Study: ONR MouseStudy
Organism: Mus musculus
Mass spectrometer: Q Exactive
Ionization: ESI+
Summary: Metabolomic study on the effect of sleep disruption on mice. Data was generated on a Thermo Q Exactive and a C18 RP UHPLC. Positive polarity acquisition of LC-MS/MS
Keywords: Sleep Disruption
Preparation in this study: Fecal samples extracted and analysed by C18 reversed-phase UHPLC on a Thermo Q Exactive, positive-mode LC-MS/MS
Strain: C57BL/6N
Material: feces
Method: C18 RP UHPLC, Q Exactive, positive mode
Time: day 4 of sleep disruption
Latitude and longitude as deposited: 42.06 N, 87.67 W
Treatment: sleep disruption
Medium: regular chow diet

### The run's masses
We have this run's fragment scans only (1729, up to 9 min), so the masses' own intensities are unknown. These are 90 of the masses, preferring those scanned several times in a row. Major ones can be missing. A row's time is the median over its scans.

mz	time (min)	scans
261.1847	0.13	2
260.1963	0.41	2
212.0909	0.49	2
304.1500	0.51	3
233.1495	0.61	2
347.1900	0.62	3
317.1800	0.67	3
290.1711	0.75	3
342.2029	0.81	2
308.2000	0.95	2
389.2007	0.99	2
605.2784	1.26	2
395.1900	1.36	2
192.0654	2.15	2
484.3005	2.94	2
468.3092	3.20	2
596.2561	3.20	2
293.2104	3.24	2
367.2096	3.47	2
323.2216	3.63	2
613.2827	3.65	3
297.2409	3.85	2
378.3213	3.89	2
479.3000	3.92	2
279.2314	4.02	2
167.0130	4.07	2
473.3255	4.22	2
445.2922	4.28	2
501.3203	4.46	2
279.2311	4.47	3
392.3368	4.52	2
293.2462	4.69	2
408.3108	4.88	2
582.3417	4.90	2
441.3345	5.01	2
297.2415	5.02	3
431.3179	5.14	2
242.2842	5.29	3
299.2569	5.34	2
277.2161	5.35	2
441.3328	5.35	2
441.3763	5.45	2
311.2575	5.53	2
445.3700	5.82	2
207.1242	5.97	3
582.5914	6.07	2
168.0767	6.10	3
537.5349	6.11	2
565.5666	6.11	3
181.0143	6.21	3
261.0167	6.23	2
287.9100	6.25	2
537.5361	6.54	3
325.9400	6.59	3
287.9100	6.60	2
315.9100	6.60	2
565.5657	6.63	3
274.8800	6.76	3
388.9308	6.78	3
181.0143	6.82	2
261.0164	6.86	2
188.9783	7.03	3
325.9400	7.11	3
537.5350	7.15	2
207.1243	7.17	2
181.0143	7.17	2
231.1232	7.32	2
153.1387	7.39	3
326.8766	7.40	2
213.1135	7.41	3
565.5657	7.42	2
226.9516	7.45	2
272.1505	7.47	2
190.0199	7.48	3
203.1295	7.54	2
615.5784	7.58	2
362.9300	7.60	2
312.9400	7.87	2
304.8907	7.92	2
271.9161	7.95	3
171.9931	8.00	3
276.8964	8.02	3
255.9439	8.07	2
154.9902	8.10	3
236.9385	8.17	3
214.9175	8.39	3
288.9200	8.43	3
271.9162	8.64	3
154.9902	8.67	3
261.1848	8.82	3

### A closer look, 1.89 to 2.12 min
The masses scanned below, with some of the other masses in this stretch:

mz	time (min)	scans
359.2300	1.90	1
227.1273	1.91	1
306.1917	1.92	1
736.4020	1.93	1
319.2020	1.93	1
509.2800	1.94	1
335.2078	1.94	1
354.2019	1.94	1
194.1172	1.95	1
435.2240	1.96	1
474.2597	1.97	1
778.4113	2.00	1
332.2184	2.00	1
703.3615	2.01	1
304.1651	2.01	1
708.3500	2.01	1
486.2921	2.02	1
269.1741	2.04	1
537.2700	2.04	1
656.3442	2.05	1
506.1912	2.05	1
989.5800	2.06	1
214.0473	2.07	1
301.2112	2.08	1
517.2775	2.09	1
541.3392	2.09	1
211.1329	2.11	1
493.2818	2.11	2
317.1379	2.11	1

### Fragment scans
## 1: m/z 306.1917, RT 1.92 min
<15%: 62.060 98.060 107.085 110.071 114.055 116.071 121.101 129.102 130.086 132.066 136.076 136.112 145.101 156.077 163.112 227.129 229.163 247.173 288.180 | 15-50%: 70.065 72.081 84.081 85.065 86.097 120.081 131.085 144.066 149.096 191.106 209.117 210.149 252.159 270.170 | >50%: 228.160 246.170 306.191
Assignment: Likely formula C14H27NO6 ([M+H]+, ion C14H28NO6+).
Assigned peaks:
62.060: C2H8NO+
70.065: C4H8N+
72.081: C4H10N+
84.081: C5H10N+
85.065: C5H9O+
86.097: C5H12N+
98.060: C5H8NO+
107.085: C8H11+
114.055: C5H8NO2+ loss of C9H20O4
116.071: C5H10NO2+ loss of C9H18O4
120.081: C8H10N+
121.101: C9H13+
130.086: C6H12NO2+ loss of C8H16O4
131.085: C10H11+
132.066: C5H10NO3+ loss of C9H18O3
136.076: C8H10NO+
136.112: C9H14N+
144.066: C6H10NO3+ loss of C8H18O3
145.101: C11H13+
149.096: C10H13O+
163.112: C11H15O+
191.106: C12H15O2+
209.117: C12H17O3+
210.149: C12H20NO2+
227.129: C12H19O4+
228.160: C12H22NO3+ loss of C2H6O3
246.170: C12H24NO4+ loss of C2H4O2
252.159: C14H22NO3+ loss of 3 H2O
270.170: C14H24NO4+ loss of 2 H2O
288.180: C14H26NO5+ loss of H2O
306.191: precursor

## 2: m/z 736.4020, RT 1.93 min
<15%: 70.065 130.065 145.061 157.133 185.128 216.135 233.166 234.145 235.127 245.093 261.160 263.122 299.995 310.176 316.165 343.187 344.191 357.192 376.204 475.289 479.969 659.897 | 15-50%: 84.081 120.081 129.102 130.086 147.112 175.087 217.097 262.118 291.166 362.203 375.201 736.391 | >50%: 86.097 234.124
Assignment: Likely formula C33H53N9O10 ([M+H]+, ion C33H54N9O10+).
Assigned peaks:
70.065: C4H8N+
84.081: C5H10N+
86.097: C5H12N+
120.081: C8H10N+
129.102: C6H13N2O+
130.065: C9H8N+
130.086: C6H12NO2+
147.112: C6H15N2O2+
175.087: C10H11N2O+
185.128: C9H17N2O2+
217.097: C12H13N2O2+
234.124: C12H16N3O2+
262.118: C13H16N3O3+
736.391: precursor
Ranked candidates for C33H53N9O10 [M+H]+:
CC(C)CC(NC(=O)C(Cc1ccccc1)NC(=O)C(N)CC(N)=O)C(=O)NC(C)C(=O)NCC(=O)NC(CO)C(=O)NC(CCCCN)C(=O)O (in silico), p=16%
none of these, p=84%

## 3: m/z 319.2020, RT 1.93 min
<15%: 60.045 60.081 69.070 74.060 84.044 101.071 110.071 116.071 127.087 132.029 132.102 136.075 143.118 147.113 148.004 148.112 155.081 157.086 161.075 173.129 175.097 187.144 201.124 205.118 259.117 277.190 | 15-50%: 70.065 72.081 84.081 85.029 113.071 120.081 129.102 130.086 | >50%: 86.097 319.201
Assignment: By mass alone: 148.112 C10H14N+, 120.081 C8H10N+, 116.071 C5H10NO2+, 113.071 C5H9N2O+, 101.071 C4H9N2O+, 86.097 C5H12N+, 85.029 C4H5O2+, 84.081 C5H10N+, 84.044 C4H6NO+, 74.060 C3H8NO+, 72.081 C4H10N+, 70.065 C4H8N+, 69.070 C5H9+, 60.081 C3H10N+, 60.045 C2H6NO+. Candidate ion formulas, none certain: C18H27N2O3+, score 0.32.

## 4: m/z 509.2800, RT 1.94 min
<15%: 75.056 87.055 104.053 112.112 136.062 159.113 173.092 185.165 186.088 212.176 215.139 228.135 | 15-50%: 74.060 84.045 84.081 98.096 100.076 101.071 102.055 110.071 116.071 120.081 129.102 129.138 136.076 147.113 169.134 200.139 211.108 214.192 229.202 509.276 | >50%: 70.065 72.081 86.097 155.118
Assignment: By mass alone: 129.138 C7H17N2+, 120.081 C8H10N+, 116.071 C5H10NO2+, 112.112 C7H14N+, 102.055 C4H8NO2+, 101.071 C4H9N2O+, 98.096 C6H12N+, 87.055 C3H7N2O+, 86.097 C5H12N+, 84.081 C5H10N+, 84.045 C4H6NO+, 75.056 C2H7N2O+, 74.060 C3H8NO+, 72.081 C4H10N+, 70.065 C4H8N+.

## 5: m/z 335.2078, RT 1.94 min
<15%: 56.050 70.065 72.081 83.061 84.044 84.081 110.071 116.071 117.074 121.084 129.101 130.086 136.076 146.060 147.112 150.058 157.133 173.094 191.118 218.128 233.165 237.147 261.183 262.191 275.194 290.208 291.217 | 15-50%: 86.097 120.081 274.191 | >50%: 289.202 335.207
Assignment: Mass differences fit CH2O2 to 289.202. Candidate ion formulas, none certain: C17H27N4O3+, score 0.55. The first would be C17H26N4O3 as [M+H]+. Under C17H27N4O3+: fragment formulas: 291.217 C16H27N4O+, 289.202 C16H25N4O+, 274.191 C16H24N3O+, 262.191 C15H24N3O+, 233.165 C14H21N2O+, 191.118 C11H15N2O+, 157.133 C8H17N2O+, 120.081 C8H10N+, 116.071 C5H10NO2+, 86.097 C5H12N+, 84.081 C5H10N+, 83.061 C4H7N2+, 72.081 C4H10N+, 70.065 C4H8N+.

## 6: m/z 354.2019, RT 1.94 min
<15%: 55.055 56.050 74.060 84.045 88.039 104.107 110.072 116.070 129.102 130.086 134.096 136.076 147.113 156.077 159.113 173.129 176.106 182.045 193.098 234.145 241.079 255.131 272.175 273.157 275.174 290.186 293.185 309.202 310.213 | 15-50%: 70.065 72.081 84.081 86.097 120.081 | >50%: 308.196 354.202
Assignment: Likely formula C15H29N3O5 ([M+Na]+, ion C15H29N3NaO5+). This ion alone may not settle the call.
Assigned peaks:
70.065: C4H8N+
72.081: C4H10N+
74.060: C3H8NO+
84.045: C4H6NO+
84.081: C5H10N+
86.097: C5H12N+
110.072: C5H8N3+
116.070: C5H10NO2+
120.081: C8H10N+
129.102: C6H13N2O+
130.086: C6H12NO2+
136.076: C8H10NO+
147.113: C6H15N2O2+
159.113: C7H15N2O2+ loss of C8H14NNaO3
176.106: C11H14NO+
290.186: C14H25N3NaO2+ loss of CH2O2 + H2O
293.185: C14H26N2NaO3+ loss of CH3NO2
308.196: C14H27N3NaO3+ loss of CH2O2
354.202: precursor

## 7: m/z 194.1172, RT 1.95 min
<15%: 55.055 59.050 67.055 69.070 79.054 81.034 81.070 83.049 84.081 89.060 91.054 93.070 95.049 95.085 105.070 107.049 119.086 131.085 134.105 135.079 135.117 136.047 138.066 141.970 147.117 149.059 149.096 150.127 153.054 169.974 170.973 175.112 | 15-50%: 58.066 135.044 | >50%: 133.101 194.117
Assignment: Likely formula C11H15NO2 ([M+H]+, ion C11H16NO2+).
Assigned peaks:
58.066: C3H8N+ loss of C8H8O2
59.050: C3H7O+ loss of C8H9NO
67.055: C5H7+ loss of C6H9NO2
91.054: C7H7+ loss of C4H9NO2
93.070: C7H9+ loss of C4H7NO2
105.070: C8H9+ loss of C3H7NO2
107.049: C7H7O+ loss of C4H9NO
131.085: C10H11+ loss of CH5NO2
133.101: C10H13+ loss of CH3NO2
135.044: C8H7O2+ loss of C3H9N
149.096: C10H13O+ loss of CH3NO
194.117: precursor
Ranked candidates for C11H15NO2 [M+H]+:
2-oxa-4-azatetracyclo[6.3.1.16,10.01,5]tridecan-3-one, O=C1NC2C3CC4CC(C3)CC2(C4)O1, p=6%
4-(2-amino-2-methylpropyl)benzoic acid, CC(C)(N)Cc1ccc(C(=O)O)cc1, p=5%
none of these, p=89%

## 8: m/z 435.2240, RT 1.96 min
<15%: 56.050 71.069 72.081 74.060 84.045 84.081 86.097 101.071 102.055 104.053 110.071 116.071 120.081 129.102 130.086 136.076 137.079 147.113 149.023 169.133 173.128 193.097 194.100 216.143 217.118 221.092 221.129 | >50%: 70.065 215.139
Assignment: Likely formula C21H30N4O6 ([M+H]+, ion C21H31N4O6+). Class: Polypeptides.
Assigned peaks:
70.065: C4H8N+
72.081: C4H10N+
86.097: C5H12N+
120.081: C8H10N+
136.076: C8H10NO+
193.097: C10H13N2O2+
215.139: C10H19N2O3+
221.129: C12H17N2O2+
Ranked candidates for C21H30N4O6 [M+H]+:
CC(C)C(NC(=O)C1CCCN1C(=O)C(Cc1ccc(O)cc1)NC(=O)CN)C(=O)O (in silico), p=21%
none of these, p=79%

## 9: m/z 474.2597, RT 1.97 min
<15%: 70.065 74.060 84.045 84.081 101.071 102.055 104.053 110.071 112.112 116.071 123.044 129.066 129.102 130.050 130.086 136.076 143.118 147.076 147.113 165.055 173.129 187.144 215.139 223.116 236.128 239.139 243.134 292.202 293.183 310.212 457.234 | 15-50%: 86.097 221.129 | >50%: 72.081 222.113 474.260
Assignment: Tentatively NCCCCN(CCCNC(=O)CCc1ccc(O)c(O)c1)C(=O)CCc1ccc(O)c(O)c1 or a related isomer (C25H35N3O6, [M+H]+). Class: Phenols.
Assigned peaks:
70.065: C4H8N+
72.081: C4H10N+
84.045: C4H6NO+
84.081: C5H10N+
86.097: C5H12N+
101.071: C4H9N2O+
102.055: C4H8NO2+
123.044: C7H7O2+
129.066: C5H9N2O2+
129.102: C6H13N2O+
147.076: C5H11N2O3+
165.055: C9H9O3+
221.129: C12H17N2O2+
222.113: C12H16NO3+
236.128: C13H18NO3+
292.202: C16H26N3O2+ loss of C9H10O4
310.212: C16H28N3O3+ loss of C9H8O3
457.234: C25H33N2O6+ loss of NH3
474.260: precursor
Ranked candidates for C25H35N3O6 [M+H]+:
NCCCCN(CCCNC(=O)CCc1ccc(O)c(O)c1)C(=O)CCc1ccc(O)c(O)c1, p=31%
Di-dihydrocaffeoyl spermidine, O=C(CCc1ccc(O)c(O)c1)NCCCCNCCCNC(=O)CCc1ccc(O)c(O)c1, p=14%
NCCCN(CCCCNC(=O)CCc1ccc(O)c(O)c1)C(=O)CCc1ccc(O)c(O)c1, p=7%
NCCCNCCCCN(C(=O)CCc1ccc(O)c(O)c1)C(=O)CCc1ccc(O)c(O)c1, p=6%
none of these, p=42%

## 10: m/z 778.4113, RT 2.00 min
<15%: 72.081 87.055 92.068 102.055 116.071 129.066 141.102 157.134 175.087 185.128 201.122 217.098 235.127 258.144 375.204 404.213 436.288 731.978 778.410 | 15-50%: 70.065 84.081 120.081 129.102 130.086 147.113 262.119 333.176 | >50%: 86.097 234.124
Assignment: Likely formula C35H55N9O11 ([M+H]+, ion C35H56N9O11+).
Assigned peaks:
70.065: C4H8N+
72.081: C4H10N+
84.081: C5H10N+
86.097: C5H12N+
87.055: C3H7N2O+
102.055: C4H8NO2+
116.071: C5H10NO2+
120.081: C8H10N+
129.066: C5H9N2O2+
129.102: C6H13N2O+
130.086: C6H12NO2+
141.102: C7H13N2O+
147.113: C6H15N2O2+
157.134: C8H17N2O+
175.087: C10H11N2O+
185.128: C9H17N2O2+
217.098: C12H13N2O2+
234.124: C12H16N3O2+
262.119: C13H16N3O3+
778.410: precursor

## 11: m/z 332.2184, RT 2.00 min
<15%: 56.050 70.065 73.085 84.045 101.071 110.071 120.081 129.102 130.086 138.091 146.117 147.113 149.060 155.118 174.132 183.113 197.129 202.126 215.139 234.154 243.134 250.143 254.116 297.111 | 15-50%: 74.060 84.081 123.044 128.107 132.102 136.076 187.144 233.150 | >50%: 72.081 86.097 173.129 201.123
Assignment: Appears at about the same time as scan 6, and the two masses fit one molecule, C15H29N3O5, as [M+Na]+ there and [M+H]+ here. That would make the ion C15H30N3O5+.
Assigned peaks:
56.050: C3H6N+
70.065: C4H8N+
72.081: C4H10N+
74.060: C3H8NO+
84.045: C4H6NO+
84.081: C5H10N+
86.097: C5H12N+
101.071: C4H9N2O+
110.071: C5H8N3+
120.081: C8H10N+
123.044: C7H7O2+
128.107: C7H14NO+
129.102: C6H13N2O+
130.086: C6H12NO2+
132.102: C6H14NO2+
136.076: C8H10NO+
138.091: C8H12NO+ loss of C7H18N2O4
146.117: C7H16NO2+ loss of C8H14N2O3
147.113: C6H15N2O2+ loss of C9H15NO3
149.060: C9H9O2+
155.118: C8H15N2O+ loss of C7H15NO4
173.129: C8H17N2O2+ loss of C7H13NO3
183.113: C9H15N2O2+ loss of C6H15NO3
187.144: C9H19N2O2+ loss of C6H11NO3
197.129: C10H17N2O2+ loss of C5H13NO3
201.123: C9H17N2O3+ loss of C6H13NO2
215.139: C10H19N2O3+ loss of C5H11NO2
233.150: C10H21N2O4+ loss of C5H9NO
243.134: C11H19N2O4+ loss of C4H11NO
250.143: C14H20NO3+
Ranked candidates for C15H29N3O5 [M+H]+:
Leu-Thr-Val, CC(C)CC(N)C(=O)NC(C(=O)NC(C(=O)O)C(C)C)C(C)O, p=7%
Val-Thr-Leu, CC(C)CC(NC(=O)C(NC(=O)C(N)C(C)C)C(C)O)C(=O)O, p=7%
none of these, p=86%

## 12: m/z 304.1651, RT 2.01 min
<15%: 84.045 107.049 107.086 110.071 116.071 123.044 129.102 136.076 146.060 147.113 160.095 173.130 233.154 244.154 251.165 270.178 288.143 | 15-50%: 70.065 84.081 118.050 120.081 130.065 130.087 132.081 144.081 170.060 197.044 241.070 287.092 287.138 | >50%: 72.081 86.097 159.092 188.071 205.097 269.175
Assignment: Tentatively Val-trp, CC(C)C(N)C(=O)NC(Cc1c[nH]c2ccccc12)C(=O)O or a related isomer (C16H21N3O3, [M+H]+).
Assigned peaks:
70.065: C4H8N+
72.081: C4H10N+
84.045: C4H6NO+
84.081: C5H10N+
86.097: C5H12N+
107.049: C7H7O+ loss of C9H15N3O2
107.086: C8H11+ loss of C8H11N3O3
110.071: C5H8N3+ loss of C11H14O3
116.071: C5H10NO2+ loss of C11H12N2O
118.050: C4H8NO3+ loss of C12H14N2
120.081: C8H10N+ loss of C8H12N2O3
123.044: C7H7O2+ loss of C9H15N3O
129.102: C6H13N2O+ loss of C10H9NO2
130.065: C9H8N+ loss of C7H14N2O3
130.087: C6H12NO2+ loss of C10H10N2O
132.081: C9H10N+ loss of C7H12N2O3
136.076: C8H10NO+ loss of C8H12N2O2
144.081: C10H10N+ loss of C6H12N2O3
146.060: C9H8NO+ loss of C7H14N2O2
147.113: C6H15N2O2+ loss of C10H7NO
159.092: C10H11N2+ loss of C6H11NO3
170.060: C11H8NO+ loss of C5H14N2O2
188.071: C11H10NO2+ loss of C5H12N2O
205.097: C11H13N2O2+ loss of C5H9NO
233.154: C15H21O2+ loss of CHN3O
287.138: C16H19N2O3+ loss of NH3

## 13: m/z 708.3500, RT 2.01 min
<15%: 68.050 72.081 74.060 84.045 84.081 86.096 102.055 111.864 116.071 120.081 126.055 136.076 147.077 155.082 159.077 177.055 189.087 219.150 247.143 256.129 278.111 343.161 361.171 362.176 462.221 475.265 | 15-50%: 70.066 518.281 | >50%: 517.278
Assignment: By mass alone: 120.081 C8H10N+, 86.096 C5H12N+, 70.066 C4H8N+.

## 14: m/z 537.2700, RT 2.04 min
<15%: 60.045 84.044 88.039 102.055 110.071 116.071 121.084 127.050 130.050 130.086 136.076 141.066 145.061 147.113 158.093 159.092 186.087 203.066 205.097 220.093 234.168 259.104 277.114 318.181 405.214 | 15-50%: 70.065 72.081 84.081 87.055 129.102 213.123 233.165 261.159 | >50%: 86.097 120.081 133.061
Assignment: By mass alone: 120.081 C8H10N+, 116.071 C5H10NO2+, 102.055 C4H8NO2+, 88.039 C3H6NO2+, 87.055 C3H7N2O+, 86.097 C5H12N+, 84.081 C5H10N+, 84.044 C4H6NO+, 72.081 C4H10N+, 70.065 C4H8N+, 60.045 C2H6NO+.

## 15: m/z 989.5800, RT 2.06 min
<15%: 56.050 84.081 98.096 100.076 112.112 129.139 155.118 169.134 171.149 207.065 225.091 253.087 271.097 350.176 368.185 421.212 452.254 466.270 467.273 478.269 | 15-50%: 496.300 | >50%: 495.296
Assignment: Ion formula probably C56H77N8O8+.
Assigned peaks:
100.076: C5H10NO+
112.112: C7H14N+

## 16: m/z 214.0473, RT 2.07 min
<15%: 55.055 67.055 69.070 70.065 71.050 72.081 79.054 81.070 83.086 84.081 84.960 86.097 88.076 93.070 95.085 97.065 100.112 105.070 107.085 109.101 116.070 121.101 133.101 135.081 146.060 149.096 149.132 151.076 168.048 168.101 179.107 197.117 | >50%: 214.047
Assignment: Ion formula probably C10H9NNaO3+.

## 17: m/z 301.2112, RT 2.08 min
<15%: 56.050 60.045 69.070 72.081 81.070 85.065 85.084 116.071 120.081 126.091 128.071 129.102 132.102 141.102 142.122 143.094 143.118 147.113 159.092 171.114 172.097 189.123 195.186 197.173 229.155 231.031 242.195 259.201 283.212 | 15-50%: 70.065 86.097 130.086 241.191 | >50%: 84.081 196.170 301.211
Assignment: Likely formula C15H28N2O4 ([M+H]+, ion C15H29N2O4+).
Assigned peaks:
56.050: C3H6N+
60.045: C2H6NO+
69.070: C5H9+
70.065: C4H8N+
72.081: C4H10N+
81.070: C6H9+
84.081: C5H10N+
85.065: C5H9O+
86.097: C5H12N+
116.071: C5H10NO2+ loss of C10H19NO2
120.081: C8H10N+
126.091: C7H12NO+ loss of C8H17NO3
128.071: C6H10NO2+ loss of C9H19NO2
129.102: C6H13N2O+ loss of C9H16O3
130.086: C6H12NO2+ loss of C9H17NO2
132.102: C6H14NO2+ loss of C9H15NO2
141.102: C7H13N2O+ loss of C8H16O3
142.122: C8H16NO+ loss of C7H13NO3
143.118: C7H15N2O+ loss of C8H14O3
147.113: C6H15N2O2+ loss of C9H14O2
159.092: C10H11N2+
171.114: C8H15N2O2+ loss of C7H14O2
172.097: C8H14NO3+ loss of C7H15NO
189.123: C8H17N2O3+ loss of C7H12O
195.186: C12H23N2+ loss of C3H6O4
196.170: C12H22NO+ loss of C3H7NO3
229.155: C11H21N2O3+ loss of C4H8O
241.191: C13H25N2O2+ loss of C2H4O2
259.201: C13H27N2O3+ loss of C2H2O
301.211: precursor
Ranked candidates for C15H28N2O4 [M+H]+:
CCCCCCC(=O)NCCCCC(NC(C)=O)C(=O)O (in silico), p=15%
CCCCCCC(=O)NC(CCCCNC(C)=O)C(=O)O (in silico), p=3%
none of these, p=82%

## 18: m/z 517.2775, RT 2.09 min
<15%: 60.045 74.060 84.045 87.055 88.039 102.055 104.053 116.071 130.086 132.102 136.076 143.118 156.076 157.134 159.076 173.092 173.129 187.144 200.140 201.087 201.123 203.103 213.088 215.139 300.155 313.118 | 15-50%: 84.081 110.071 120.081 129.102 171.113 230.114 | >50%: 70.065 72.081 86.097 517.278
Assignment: Ion formula probably C28H38N4NaO4+. This ion alone may not settle the call.
Assigned peaks:
70.065: C4H8N+
72.081: C4H10N+
74.060: C3H8NO+
84.045: C4H6NO+
84.081: C5H10N+
86.097: C5H12N+
87.055: C3H7N2O+
88.039: C3H6NO2+
102.055: C4H8NO2+
110.071: C5H8N3+
116.071: C5H10NO2+
120.081: C8H10N+
129.102: C6H13N2O+
130.086: C6H12NO2+
132.102: C6H14NO2+
136.076: C8H10NO+
143.118: C7H15N2O+
159.076: C6H11N2O3+
171.113: C8H15N2O2+
187.144: C9H19N2O2+
201.087: C8H13N2O4+
215.139: C10H19N2O3+
517.278: precursor

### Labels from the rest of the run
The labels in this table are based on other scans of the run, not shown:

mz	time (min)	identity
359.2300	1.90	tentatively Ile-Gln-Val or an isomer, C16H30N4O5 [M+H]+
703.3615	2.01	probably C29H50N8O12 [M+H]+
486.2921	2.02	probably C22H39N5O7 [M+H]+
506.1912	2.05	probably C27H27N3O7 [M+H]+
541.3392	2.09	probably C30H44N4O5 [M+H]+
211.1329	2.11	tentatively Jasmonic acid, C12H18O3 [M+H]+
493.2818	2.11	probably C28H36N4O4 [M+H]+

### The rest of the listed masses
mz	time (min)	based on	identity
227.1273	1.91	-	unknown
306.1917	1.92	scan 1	probably C14H27NO6 [M+H]+
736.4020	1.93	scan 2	probably C33H53N9O10 [M+H]+
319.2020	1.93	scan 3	unknown
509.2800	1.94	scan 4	unknown
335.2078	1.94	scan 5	unknown
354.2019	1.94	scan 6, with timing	probably [M+Na]+ of the molecule that gives 332.2184 (C15H29N3O5)
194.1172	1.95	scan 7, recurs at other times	probably C11H15NO2 [M+H]+ (perhaps background, or a peak's tail)
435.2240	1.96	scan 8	probably C21H30N4O6 [M+H]+
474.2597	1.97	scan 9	tentatively NCCCCN(CCCNC(=O)CCc1ccc(O)c(O)c1)C(=O)CCc1ccc(O)c(O)c1 or an isomer, C25H35N3O6 [M+H]+
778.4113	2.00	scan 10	probably C35H55N9O11 [M+H]+
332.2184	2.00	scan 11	probably C15H29N3O5 [M+H]+
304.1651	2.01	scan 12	tentatively Val-trp or an isomer, C16H21N3O3 [M+H]+
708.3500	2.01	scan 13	unknown
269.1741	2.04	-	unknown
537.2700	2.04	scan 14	unknown
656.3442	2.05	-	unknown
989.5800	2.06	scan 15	tentatively C56H77N8O8+
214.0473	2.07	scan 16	tentatively C10H9NNaO3+
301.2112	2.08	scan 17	probably C15H28N2O4 [M+H]+
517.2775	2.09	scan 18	tentatively C28H38N4NaO4+
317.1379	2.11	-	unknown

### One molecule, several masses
- At 2.00 min, 2 masses probably come from one molecule, C15H29N3O5: 332.2184 [M+H]+ and 354.2019 [M+Na]+.